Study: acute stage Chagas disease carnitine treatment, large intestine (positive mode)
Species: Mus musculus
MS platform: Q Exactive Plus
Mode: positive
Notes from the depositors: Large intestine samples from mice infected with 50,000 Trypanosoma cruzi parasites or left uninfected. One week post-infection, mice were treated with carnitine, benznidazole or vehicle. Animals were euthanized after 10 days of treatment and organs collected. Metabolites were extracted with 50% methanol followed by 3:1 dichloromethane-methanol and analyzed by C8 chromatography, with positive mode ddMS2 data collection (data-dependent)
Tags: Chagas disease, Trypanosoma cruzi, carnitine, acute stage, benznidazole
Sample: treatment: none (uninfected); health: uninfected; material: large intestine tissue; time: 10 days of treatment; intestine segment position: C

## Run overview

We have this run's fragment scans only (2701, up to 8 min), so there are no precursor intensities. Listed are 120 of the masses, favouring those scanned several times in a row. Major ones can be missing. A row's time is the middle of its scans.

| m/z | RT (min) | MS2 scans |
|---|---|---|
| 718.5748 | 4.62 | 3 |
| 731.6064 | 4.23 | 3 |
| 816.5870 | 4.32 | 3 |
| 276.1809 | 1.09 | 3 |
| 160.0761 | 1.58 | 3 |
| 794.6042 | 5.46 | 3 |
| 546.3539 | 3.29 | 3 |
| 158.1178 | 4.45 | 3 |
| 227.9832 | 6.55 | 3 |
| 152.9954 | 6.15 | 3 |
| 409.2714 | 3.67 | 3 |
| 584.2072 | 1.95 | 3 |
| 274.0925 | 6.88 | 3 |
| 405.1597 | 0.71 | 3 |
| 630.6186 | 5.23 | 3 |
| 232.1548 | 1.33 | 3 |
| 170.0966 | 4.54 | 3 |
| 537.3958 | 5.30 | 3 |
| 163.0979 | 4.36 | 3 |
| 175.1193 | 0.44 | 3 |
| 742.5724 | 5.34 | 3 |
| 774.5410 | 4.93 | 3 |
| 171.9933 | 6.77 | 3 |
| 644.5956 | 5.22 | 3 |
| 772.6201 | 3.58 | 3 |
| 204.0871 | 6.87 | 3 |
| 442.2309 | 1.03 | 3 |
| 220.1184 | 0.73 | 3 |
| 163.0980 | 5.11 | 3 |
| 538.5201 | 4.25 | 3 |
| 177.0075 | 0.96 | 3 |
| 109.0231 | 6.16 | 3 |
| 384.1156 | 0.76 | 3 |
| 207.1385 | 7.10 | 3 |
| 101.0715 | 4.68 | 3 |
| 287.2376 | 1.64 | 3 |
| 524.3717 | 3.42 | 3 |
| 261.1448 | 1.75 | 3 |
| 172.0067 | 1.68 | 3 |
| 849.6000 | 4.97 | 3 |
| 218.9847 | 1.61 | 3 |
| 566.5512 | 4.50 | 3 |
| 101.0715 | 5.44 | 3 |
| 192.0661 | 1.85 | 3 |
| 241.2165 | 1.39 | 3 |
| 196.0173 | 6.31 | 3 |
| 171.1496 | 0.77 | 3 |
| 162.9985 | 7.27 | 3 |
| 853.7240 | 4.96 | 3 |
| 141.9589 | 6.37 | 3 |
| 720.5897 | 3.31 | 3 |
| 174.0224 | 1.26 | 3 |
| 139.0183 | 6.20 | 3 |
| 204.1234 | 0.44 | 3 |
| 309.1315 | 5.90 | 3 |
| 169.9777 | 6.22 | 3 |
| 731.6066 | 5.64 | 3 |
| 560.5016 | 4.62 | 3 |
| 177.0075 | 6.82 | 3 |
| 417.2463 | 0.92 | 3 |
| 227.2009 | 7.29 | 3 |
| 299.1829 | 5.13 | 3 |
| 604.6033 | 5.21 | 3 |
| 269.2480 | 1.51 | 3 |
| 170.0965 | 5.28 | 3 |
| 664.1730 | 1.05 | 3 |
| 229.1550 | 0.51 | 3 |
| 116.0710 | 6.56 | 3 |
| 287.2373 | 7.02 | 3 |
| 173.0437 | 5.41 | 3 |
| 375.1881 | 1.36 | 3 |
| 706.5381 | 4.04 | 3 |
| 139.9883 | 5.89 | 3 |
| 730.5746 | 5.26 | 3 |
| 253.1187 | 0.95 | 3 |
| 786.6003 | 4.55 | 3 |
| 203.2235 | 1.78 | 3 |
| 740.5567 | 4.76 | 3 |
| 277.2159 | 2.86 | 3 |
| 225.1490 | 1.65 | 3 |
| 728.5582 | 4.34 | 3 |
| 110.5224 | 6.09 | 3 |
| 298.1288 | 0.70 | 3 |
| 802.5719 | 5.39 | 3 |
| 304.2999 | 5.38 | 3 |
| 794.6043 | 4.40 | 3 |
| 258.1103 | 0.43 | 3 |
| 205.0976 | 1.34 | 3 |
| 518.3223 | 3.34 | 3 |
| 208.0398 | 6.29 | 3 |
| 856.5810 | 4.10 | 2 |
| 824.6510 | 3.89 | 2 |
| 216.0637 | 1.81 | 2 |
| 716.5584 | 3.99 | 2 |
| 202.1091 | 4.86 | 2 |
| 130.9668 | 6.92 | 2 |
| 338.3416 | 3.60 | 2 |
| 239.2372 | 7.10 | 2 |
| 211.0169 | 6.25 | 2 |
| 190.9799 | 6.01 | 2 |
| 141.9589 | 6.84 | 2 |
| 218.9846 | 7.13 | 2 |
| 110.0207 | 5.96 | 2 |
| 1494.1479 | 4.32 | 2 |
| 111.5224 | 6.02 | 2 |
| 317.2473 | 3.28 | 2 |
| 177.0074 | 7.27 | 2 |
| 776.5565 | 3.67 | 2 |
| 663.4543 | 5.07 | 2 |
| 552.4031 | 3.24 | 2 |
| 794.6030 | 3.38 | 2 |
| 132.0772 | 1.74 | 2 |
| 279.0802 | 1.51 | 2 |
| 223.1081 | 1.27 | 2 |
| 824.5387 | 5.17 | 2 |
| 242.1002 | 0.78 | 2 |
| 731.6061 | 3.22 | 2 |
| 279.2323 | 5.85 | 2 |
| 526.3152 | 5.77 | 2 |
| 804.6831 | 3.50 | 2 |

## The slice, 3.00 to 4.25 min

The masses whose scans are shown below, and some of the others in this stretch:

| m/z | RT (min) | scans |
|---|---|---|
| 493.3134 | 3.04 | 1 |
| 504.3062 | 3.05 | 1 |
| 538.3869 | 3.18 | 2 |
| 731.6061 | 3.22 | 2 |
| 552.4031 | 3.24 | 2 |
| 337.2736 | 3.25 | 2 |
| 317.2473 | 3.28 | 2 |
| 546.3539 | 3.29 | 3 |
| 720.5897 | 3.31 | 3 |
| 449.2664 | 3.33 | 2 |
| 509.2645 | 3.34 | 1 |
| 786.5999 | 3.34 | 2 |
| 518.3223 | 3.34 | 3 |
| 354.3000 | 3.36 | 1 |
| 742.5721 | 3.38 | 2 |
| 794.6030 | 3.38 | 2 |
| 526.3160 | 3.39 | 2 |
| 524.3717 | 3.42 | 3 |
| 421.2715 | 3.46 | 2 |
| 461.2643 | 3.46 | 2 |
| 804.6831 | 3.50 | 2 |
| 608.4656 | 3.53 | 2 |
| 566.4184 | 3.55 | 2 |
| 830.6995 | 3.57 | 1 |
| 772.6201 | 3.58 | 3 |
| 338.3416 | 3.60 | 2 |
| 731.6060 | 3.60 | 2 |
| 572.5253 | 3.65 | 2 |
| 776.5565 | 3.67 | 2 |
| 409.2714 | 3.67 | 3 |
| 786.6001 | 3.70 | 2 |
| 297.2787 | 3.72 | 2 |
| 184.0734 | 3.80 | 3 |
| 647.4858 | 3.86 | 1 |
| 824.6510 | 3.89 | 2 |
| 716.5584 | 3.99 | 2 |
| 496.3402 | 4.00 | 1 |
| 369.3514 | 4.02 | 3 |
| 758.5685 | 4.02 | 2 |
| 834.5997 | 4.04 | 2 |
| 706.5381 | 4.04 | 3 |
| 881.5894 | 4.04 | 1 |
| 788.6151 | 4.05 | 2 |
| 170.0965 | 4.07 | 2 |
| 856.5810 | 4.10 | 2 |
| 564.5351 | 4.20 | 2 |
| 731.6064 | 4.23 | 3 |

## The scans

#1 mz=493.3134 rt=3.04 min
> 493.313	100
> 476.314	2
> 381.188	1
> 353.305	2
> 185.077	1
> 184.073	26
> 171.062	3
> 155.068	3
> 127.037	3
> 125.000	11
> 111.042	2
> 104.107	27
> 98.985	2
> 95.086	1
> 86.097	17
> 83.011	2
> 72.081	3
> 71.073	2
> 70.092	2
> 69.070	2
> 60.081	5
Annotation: By mass alone: 104.107 C5H14NO+, 86.097 C5H12N+, 72.081 C4H10N+, 69.070 C5H9+, 60.081 C3H10N+. Often a marker: 104.107 (choline); isomers are possible. Formula: undetermined. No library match.

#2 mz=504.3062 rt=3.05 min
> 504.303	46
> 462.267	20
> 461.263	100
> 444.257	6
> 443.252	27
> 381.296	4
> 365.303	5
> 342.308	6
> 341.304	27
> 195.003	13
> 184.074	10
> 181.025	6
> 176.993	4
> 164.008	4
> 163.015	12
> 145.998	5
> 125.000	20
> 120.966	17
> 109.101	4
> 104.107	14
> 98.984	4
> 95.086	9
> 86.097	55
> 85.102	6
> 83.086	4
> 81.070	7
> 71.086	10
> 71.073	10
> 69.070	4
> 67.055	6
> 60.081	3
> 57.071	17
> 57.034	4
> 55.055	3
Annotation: Tentatively the lipid LPE 18:0 (C23H48NO7P, [M+Na]+). Estimated probability 0.53.
Assigned peaks: 504.303 C23H48NNaO7P+ precursor | 461.263 C21H43NaO7P+ loss of C2H5N | 443.252 C21H41NaO6P+ loss of C2H7NO | 365.303 C21H42NaO3+ | 195.003 C3H9NaO6P+ | 176.993 C3H7NaO5P+ | 145.998 C2H6NNaO3P+ | 104.107 C5H14NO+ | 95.086 C7H11+ | 86.097 C5H12N+ | 85.102 C6H13+ | 81.070 C6H9+ | 71.086 C5H11+ | 69.070 C5H9+ | 67.055 C5H7+ | 57.071 C4H9+ | 57.034 C3H5O+

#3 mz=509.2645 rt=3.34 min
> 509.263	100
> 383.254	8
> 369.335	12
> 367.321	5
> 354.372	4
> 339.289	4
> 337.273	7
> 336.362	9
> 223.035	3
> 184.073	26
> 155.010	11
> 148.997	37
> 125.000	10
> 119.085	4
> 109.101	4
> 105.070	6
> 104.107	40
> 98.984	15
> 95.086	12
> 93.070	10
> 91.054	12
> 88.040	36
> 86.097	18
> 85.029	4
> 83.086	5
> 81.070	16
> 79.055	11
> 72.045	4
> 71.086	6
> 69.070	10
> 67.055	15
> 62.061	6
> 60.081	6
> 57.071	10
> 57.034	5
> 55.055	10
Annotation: By mass alone: 119.085 C9H11+, 109.101 C8H13+, 105.070 C8H9+, 104.107 C5H14NO+, 95.086 C7H11+, 93.070 C7H9+, 91.054 C7H7+, 88.040 C3H6NO2+, 86.097 C5H12N+, 85.029 C4H5O2+, 83.086 C6H11+, 81.070 C6H9+, 79.055 C6H7+, 72.045 C3H6NO+, 71.086 C5H11+, 69.070 C5H9+, 67.055 C5H7+, 62.061 C2H8NO+, 60.081 C3H10N+, 57.071 C4H9+, 57.034 C3H5O+, 55.055 C4H7+. Often a marker: 104.107 (choline), 91.054 (benzyl or tropylium); isomers are possible. Formula: undetermined. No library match.

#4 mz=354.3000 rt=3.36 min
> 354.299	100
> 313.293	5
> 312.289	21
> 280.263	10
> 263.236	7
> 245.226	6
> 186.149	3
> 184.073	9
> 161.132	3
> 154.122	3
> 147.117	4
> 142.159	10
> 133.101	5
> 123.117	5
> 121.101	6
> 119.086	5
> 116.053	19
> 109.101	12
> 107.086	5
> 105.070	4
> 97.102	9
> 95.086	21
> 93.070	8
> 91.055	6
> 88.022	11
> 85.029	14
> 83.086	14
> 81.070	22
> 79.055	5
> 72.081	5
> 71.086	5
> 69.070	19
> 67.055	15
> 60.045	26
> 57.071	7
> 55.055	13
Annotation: Neutral losses: C2H2O to 312.289, C3H9NO2 to 263.236. Formula candidates: C21H40NO3+ 0.65. Top candidate: [M+H]+ of C21H39NO3. If C21H40NO3+: assigned product ions: 280.263 C18H34NO+, 245.226 C18H29+, 186.149 C10H20NO2+, 161.132 C12H17+, 154.122 C9H16NO+, 147.117 C11H15+, 142.159 C9H20N+, 133.101 C10H13+, 123.117 C9H15+, 121.101 C9H13+, 119.086 C9H11+, 109.101 C8H13+, 107.086 C8H11+, 105.070 C8H9+, 97.102 C7H13+, 95.086 C7H11+, 93.070 C7H9+, 91.055 C7H7+, 85.029 C4H5O2+, 83.086 C6H11+, 81.070 C6H9+, 79.055 C6H7+, 72.081 C4H10N+, 71.086 C5H11+, 69.070 C5H9+, 67.055 C5H7+, 60.045 C2H6NO+, 57.071 C4H9+, 55.055 C4H7+. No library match.

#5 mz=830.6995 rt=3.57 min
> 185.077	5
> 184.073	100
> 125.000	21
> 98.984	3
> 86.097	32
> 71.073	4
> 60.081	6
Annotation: Probably PC O-40:1, C48H96NO7P, as [M+H]+. Estimated probability 0.89.
Assigned peaks: 184.073 C5H15NO4P+ | 125.000 C2H6O4P+ | 86.097 C5H12N+ | 60.081 C3H10N+

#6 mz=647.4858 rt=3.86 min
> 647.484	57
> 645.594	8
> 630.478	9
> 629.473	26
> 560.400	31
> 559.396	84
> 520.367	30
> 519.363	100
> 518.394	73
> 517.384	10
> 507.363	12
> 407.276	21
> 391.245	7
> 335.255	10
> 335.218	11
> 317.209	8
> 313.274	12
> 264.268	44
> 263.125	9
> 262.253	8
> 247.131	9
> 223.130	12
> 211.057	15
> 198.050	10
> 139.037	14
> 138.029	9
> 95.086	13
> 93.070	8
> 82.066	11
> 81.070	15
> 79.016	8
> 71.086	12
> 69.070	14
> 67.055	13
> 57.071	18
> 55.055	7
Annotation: Formula candidates: C34H67N2O9+ 0.56. Top candidate: [M+H]+ of C34H66N2O9. If C34H67N2O9+: assigned product ions: 629.473 C34H65N2O8+, 559.396 C29H55N2O8+, 519.363 C26H51N2O8+, 517.384 C27H53N2O7+, 507.363 C25H51N2O8+, 407.276 C19H39N2O7+, 391.245 C18H35N2O7+, 335.255 C16H35N2O5+, 335.218 C15H31N2O6+, 317.209 C15H29N2O5+, 313.274 C19H37O3+, 264.268 C18H34N+, 263.125 C10H19N2O6+, 262.253 C18H32N+, 247.131 C10H19N2O5+, 223.130 C8H19N2O5+, 211.057 C5H11N2O7+, 95.086 C7H11+, 93.070 C7H9+, 82.066 C5H8N+, 81.070 C6H9+, 71.086 C5H11+, 69.070 C5H9+, 67.055 C5H7+, 57.071 C4H9+, 55.055 C4H7+. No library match.

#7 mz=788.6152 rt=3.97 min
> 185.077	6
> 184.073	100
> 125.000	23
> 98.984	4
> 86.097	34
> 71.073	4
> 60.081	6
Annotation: Level 3: PC 36:1 | C44H86NO8P | [M+H]+.
Assigned peaks: 184.073 C5H15NO4P+ | 125.000 C2H6O4P+ | 86.097 C5H12N+ | 60.081 C3H10N+

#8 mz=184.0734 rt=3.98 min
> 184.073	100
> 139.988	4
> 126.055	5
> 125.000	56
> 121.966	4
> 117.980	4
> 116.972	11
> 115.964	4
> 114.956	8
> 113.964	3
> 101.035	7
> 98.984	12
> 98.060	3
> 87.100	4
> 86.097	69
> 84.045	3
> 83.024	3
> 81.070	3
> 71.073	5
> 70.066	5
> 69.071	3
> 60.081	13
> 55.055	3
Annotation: The ion is C5H15NO4P+. Possibly formed in the source. Estimated probability 1.00.
Assigned peaks: 184.073 C5H15NO4P+ precursor | 125.000 C2H6O4P+ loss of C3H9N | 98.984 H4O4P+ loss of C5H11N | 98.060 C5H8NO+ | 86.097 C5H12N+ loss of H3PO4 | 84.045 C4H6NO+ | 70.066 C4H8N+ | 60.081 C3H10N+ | 55.055 C4H7+

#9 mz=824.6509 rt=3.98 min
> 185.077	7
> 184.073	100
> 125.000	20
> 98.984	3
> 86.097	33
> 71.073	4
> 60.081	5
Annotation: C48H91NO7P+; most likely C48H90NO7P as [M+H]+. No structure assigned. Estimated probability 0.95. Likely class: Glycerophospholipids.
Assigned peaks: 184.073 C5H15NO4P+ | 125.000 C2H6O4P+ | 86.097 C5H12N+ | 60.081 C3H10N+

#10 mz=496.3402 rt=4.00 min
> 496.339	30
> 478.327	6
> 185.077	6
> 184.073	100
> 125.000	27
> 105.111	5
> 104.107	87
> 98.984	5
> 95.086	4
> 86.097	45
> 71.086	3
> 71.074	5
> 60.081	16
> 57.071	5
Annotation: Level 3: LPC 16:0 | C24H50NO7P | [M+H]+.
Assigned peaks: 496.339 C24H51NO7P+ precursor | 184.073 C5H15NO4P+ | 125.000 C2H6O4P+ | 104.107 C5H14NO+ | 98.984 H4O4P+ | 86.097 C5H12N+ | 60.081 C3H10N+ | 57.071 C4H9+

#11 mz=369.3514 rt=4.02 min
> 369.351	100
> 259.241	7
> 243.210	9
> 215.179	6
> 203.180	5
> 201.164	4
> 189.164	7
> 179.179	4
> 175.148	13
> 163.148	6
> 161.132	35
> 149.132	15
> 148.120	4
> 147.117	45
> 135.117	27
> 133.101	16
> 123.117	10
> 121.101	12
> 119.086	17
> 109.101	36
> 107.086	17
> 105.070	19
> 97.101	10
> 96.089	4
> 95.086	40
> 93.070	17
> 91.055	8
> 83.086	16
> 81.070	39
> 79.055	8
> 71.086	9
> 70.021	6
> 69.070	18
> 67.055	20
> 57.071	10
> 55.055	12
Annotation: The ion is C27H45+. Estimated probability 1.00. Likely class: Steroids and steroid derivatives.
Assigned peaks: 369.351 C27H45+ precursor | 215.179 C16H23+ | 203.180 C15H23+ | 201.164 C15H21+ | 189.164 C14H21+ | 179.179 C13H23+ | 163.148 C12H19+ | 161.132 C12H17+ | 149.132 C11H17+ | 147.117 C11H15+ | 135.117 C10H15+ | 133.101 C10H13+ | 123.117 C9H15+ | 121.101 C9H13+ | 119.086 C9H11+ | 109.101 C8H13+ | 107.086 C8H11+ | 105.070 C8H9+ | 97.101 C7H13+ | 95.086 C7H11+ | 93.070 C7H9+ | 91.055 C7H7+ | 83.086 C6H11+ | 81.070 C6H9+ | 79.055 C6H7+ | 71.086 C5H11+ | 69.070 C5H9+ | 67.055 C5H7+ | 57.071 C4H9+ | 55.055 C4H7+

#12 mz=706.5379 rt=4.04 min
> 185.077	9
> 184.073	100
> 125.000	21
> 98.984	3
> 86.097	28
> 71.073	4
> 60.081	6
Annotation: phosphatidylcholine; PC 30:0; C38H76NO8P; [M+H]+.
Assigned peaks: 184.073 C5H15NO4P+ | 125.000 C2H6O4P+ | 86.097 C5H12N+ | 60.081 C3H10N+

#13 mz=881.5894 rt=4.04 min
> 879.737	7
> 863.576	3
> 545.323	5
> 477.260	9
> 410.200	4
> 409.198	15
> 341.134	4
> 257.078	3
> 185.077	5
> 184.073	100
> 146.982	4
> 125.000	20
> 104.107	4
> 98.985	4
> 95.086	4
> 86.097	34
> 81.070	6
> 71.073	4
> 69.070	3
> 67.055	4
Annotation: By mass alone: 86.097 C5H12N+, 81.070 C6H9+. Formula: undetermined. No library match.

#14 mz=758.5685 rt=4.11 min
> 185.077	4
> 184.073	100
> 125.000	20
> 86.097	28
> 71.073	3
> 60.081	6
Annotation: [M+H]+ of PC 34:2, C42H80NO8P (rule-based lipid annotation).
Assigned peaks: 184.073 C5H15NO4P+ | 125.000 C2H6O4P+ | 86.097 C5H12N+ | 60.081 C3H10N+

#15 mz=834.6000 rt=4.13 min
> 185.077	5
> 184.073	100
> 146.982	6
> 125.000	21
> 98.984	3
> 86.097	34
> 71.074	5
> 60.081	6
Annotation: [M+H]+ of PC 40:6, C48H84NO8P. Estimated probability 0.99.
Assigned peaks: 184.073 C5H15NO4P+ | 125.000 C2H6O4P+ | 86.097 C5H12N+ | 60.081 C3H10N+

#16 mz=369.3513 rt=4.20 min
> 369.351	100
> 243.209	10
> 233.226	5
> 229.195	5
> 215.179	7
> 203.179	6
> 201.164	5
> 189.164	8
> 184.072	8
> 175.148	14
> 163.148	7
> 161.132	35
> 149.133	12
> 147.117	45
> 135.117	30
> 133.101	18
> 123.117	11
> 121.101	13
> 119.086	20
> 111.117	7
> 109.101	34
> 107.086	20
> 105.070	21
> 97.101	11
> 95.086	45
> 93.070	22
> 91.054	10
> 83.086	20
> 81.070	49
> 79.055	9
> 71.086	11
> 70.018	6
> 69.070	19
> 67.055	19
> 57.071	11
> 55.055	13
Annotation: The ion is C27H45+. Estimated probability 1.00. Likely class: Steroids and steroid derivatives.
Assigned peaks: 369.351 C27H45+ precursor | 233.226 C17H29+ | 229.195 C17H25+ | 215.179 C16H23+ | 203.179 C15H23+ | 201.164 C15H21+ | 189.164 C14H21+ | 175.148 C13H19+ | 163.148 C12H19+ | 161.132 C12H17+ | 149.133 C11H17+ | 147.117 C11H15+ | 135.117 C10H15+ | 133.101 C10H13+ | 123.117 C9H15+ | 121.101 C9H13+ | 119.086 C9H11+ | 111.117 C8H15+ | 109.101 C8H13+ | 107.086 C8H11+ | 105.070 C8H9+ | 97.101 C7H13+ | 95.086 C7H11+ | 93.070 C7H9+ | 91.054 C7H7+ | 83.086 C6H11+ | 81.070 C6H9+ | 79.055 C6H7+ | 71.086 C5H11+ | 69.070 C5H9+ | 67.055 C5H7+ | 57.071 C4H9+ | 55.055 C4H7+

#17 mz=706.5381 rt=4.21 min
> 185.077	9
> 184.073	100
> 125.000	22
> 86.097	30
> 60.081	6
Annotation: Lipid: PC 30:0 (C38H76NO8P, [M+H]+).
Assigned peaks: 184.073 C5H15NO4P+ | 125.000 C2H6O4P+ | 86.097 C5H12N+ | 60.081 C3H10N+

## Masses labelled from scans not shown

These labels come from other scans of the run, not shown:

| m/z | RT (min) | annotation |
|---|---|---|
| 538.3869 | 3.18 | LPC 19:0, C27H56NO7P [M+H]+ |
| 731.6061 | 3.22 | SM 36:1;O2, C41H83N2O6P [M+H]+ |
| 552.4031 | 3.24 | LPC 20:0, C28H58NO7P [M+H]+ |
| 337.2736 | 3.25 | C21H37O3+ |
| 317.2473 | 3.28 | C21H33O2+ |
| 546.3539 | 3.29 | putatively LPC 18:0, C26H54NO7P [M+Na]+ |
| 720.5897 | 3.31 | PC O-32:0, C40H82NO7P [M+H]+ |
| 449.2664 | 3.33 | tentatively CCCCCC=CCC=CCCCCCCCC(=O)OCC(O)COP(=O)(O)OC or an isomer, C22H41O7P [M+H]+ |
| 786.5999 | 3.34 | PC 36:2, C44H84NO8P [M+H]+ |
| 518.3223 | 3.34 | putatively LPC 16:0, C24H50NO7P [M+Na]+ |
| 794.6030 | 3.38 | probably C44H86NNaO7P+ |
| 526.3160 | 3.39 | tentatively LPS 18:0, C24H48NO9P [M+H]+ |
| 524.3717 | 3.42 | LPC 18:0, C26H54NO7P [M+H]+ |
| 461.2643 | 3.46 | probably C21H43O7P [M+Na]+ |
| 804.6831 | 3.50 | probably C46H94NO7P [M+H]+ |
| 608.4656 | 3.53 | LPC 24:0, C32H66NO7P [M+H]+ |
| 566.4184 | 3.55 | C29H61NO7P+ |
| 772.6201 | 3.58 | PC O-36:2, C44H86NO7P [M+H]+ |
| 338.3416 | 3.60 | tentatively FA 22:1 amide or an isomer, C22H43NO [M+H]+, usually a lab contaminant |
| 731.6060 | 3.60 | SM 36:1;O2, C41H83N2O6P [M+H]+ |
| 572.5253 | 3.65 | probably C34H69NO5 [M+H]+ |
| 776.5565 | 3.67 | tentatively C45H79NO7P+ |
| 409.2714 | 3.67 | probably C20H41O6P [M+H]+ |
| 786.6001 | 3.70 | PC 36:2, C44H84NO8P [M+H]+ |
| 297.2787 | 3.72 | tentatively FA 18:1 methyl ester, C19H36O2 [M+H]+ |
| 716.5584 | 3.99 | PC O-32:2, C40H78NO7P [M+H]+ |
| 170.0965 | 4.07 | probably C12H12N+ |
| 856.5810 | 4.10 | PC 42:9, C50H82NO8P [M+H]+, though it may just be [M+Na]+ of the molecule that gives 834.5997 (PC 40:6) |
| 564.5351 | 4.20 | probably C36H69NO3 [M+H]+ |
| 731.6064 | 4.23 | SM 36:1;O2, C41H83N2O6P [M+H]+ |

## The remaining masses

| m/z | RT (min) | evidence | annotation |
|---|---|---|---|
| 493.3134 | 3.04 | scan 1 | unlabelled |
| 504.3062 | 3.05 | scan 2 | tentatively LPE 18:0, C23H48NO7P [M+Na]+ |
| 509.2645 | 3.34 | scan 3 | unlabelled |
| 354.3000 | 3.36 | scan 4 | unlabelled |
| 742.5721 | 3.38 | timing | probably [M+Na]+ of the molecule that gives 720.5897 (PC O-32:0) |
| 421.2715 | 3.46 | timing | probably [M+H-H2O]+ of the molecule that gives 461.2643 (C21H43O7P) |
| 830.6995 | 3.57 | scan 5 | likely PC O-40:1, C48H96NO7P [M+H]+ |
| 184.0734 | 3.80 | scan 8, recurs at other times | C5H15NO4P+ (perhaps background, or a peak's tail) |
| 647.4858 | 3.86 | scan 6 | unlabelled |
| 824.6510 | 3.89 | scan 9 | probably C48H90NO7P [M+H]+ |
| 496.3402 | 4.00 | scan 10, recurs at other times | LPC 16:0, C24H50NO7P [M+H]+ (perhaps background, or a peak's tail) |
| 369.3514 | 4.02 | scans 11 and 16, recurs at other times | C27H45+ (perhaps background, or a peak's tail) |
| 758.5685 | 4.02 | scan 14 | PC 34:2, C42H80NO8P [M+H]+ |
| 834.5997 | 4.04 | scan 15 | PC 40:6, C48H84NO8P [M+H]+ |
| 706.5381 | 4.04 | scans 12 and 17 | PC 30:0, C38H76NO8P [M+H]+ |
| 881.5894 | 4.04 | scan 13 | unlabelled |
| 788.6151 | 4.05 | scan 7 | PC 36:1, C44H86NO8P [M+H]+ |

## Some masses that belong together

- At 3.31 min, 2 masses probably come from one molecule, PC O-32:0 (C40H82NO7P): 720.5897 [M+H]+ and 742.5721 [M+Na]+.
- At 3.46 min, 2 masses probably come from one molecule, C21H43O7P: 461.2643 [M+Na]+ and 421.2715 [M+H-H2O]+.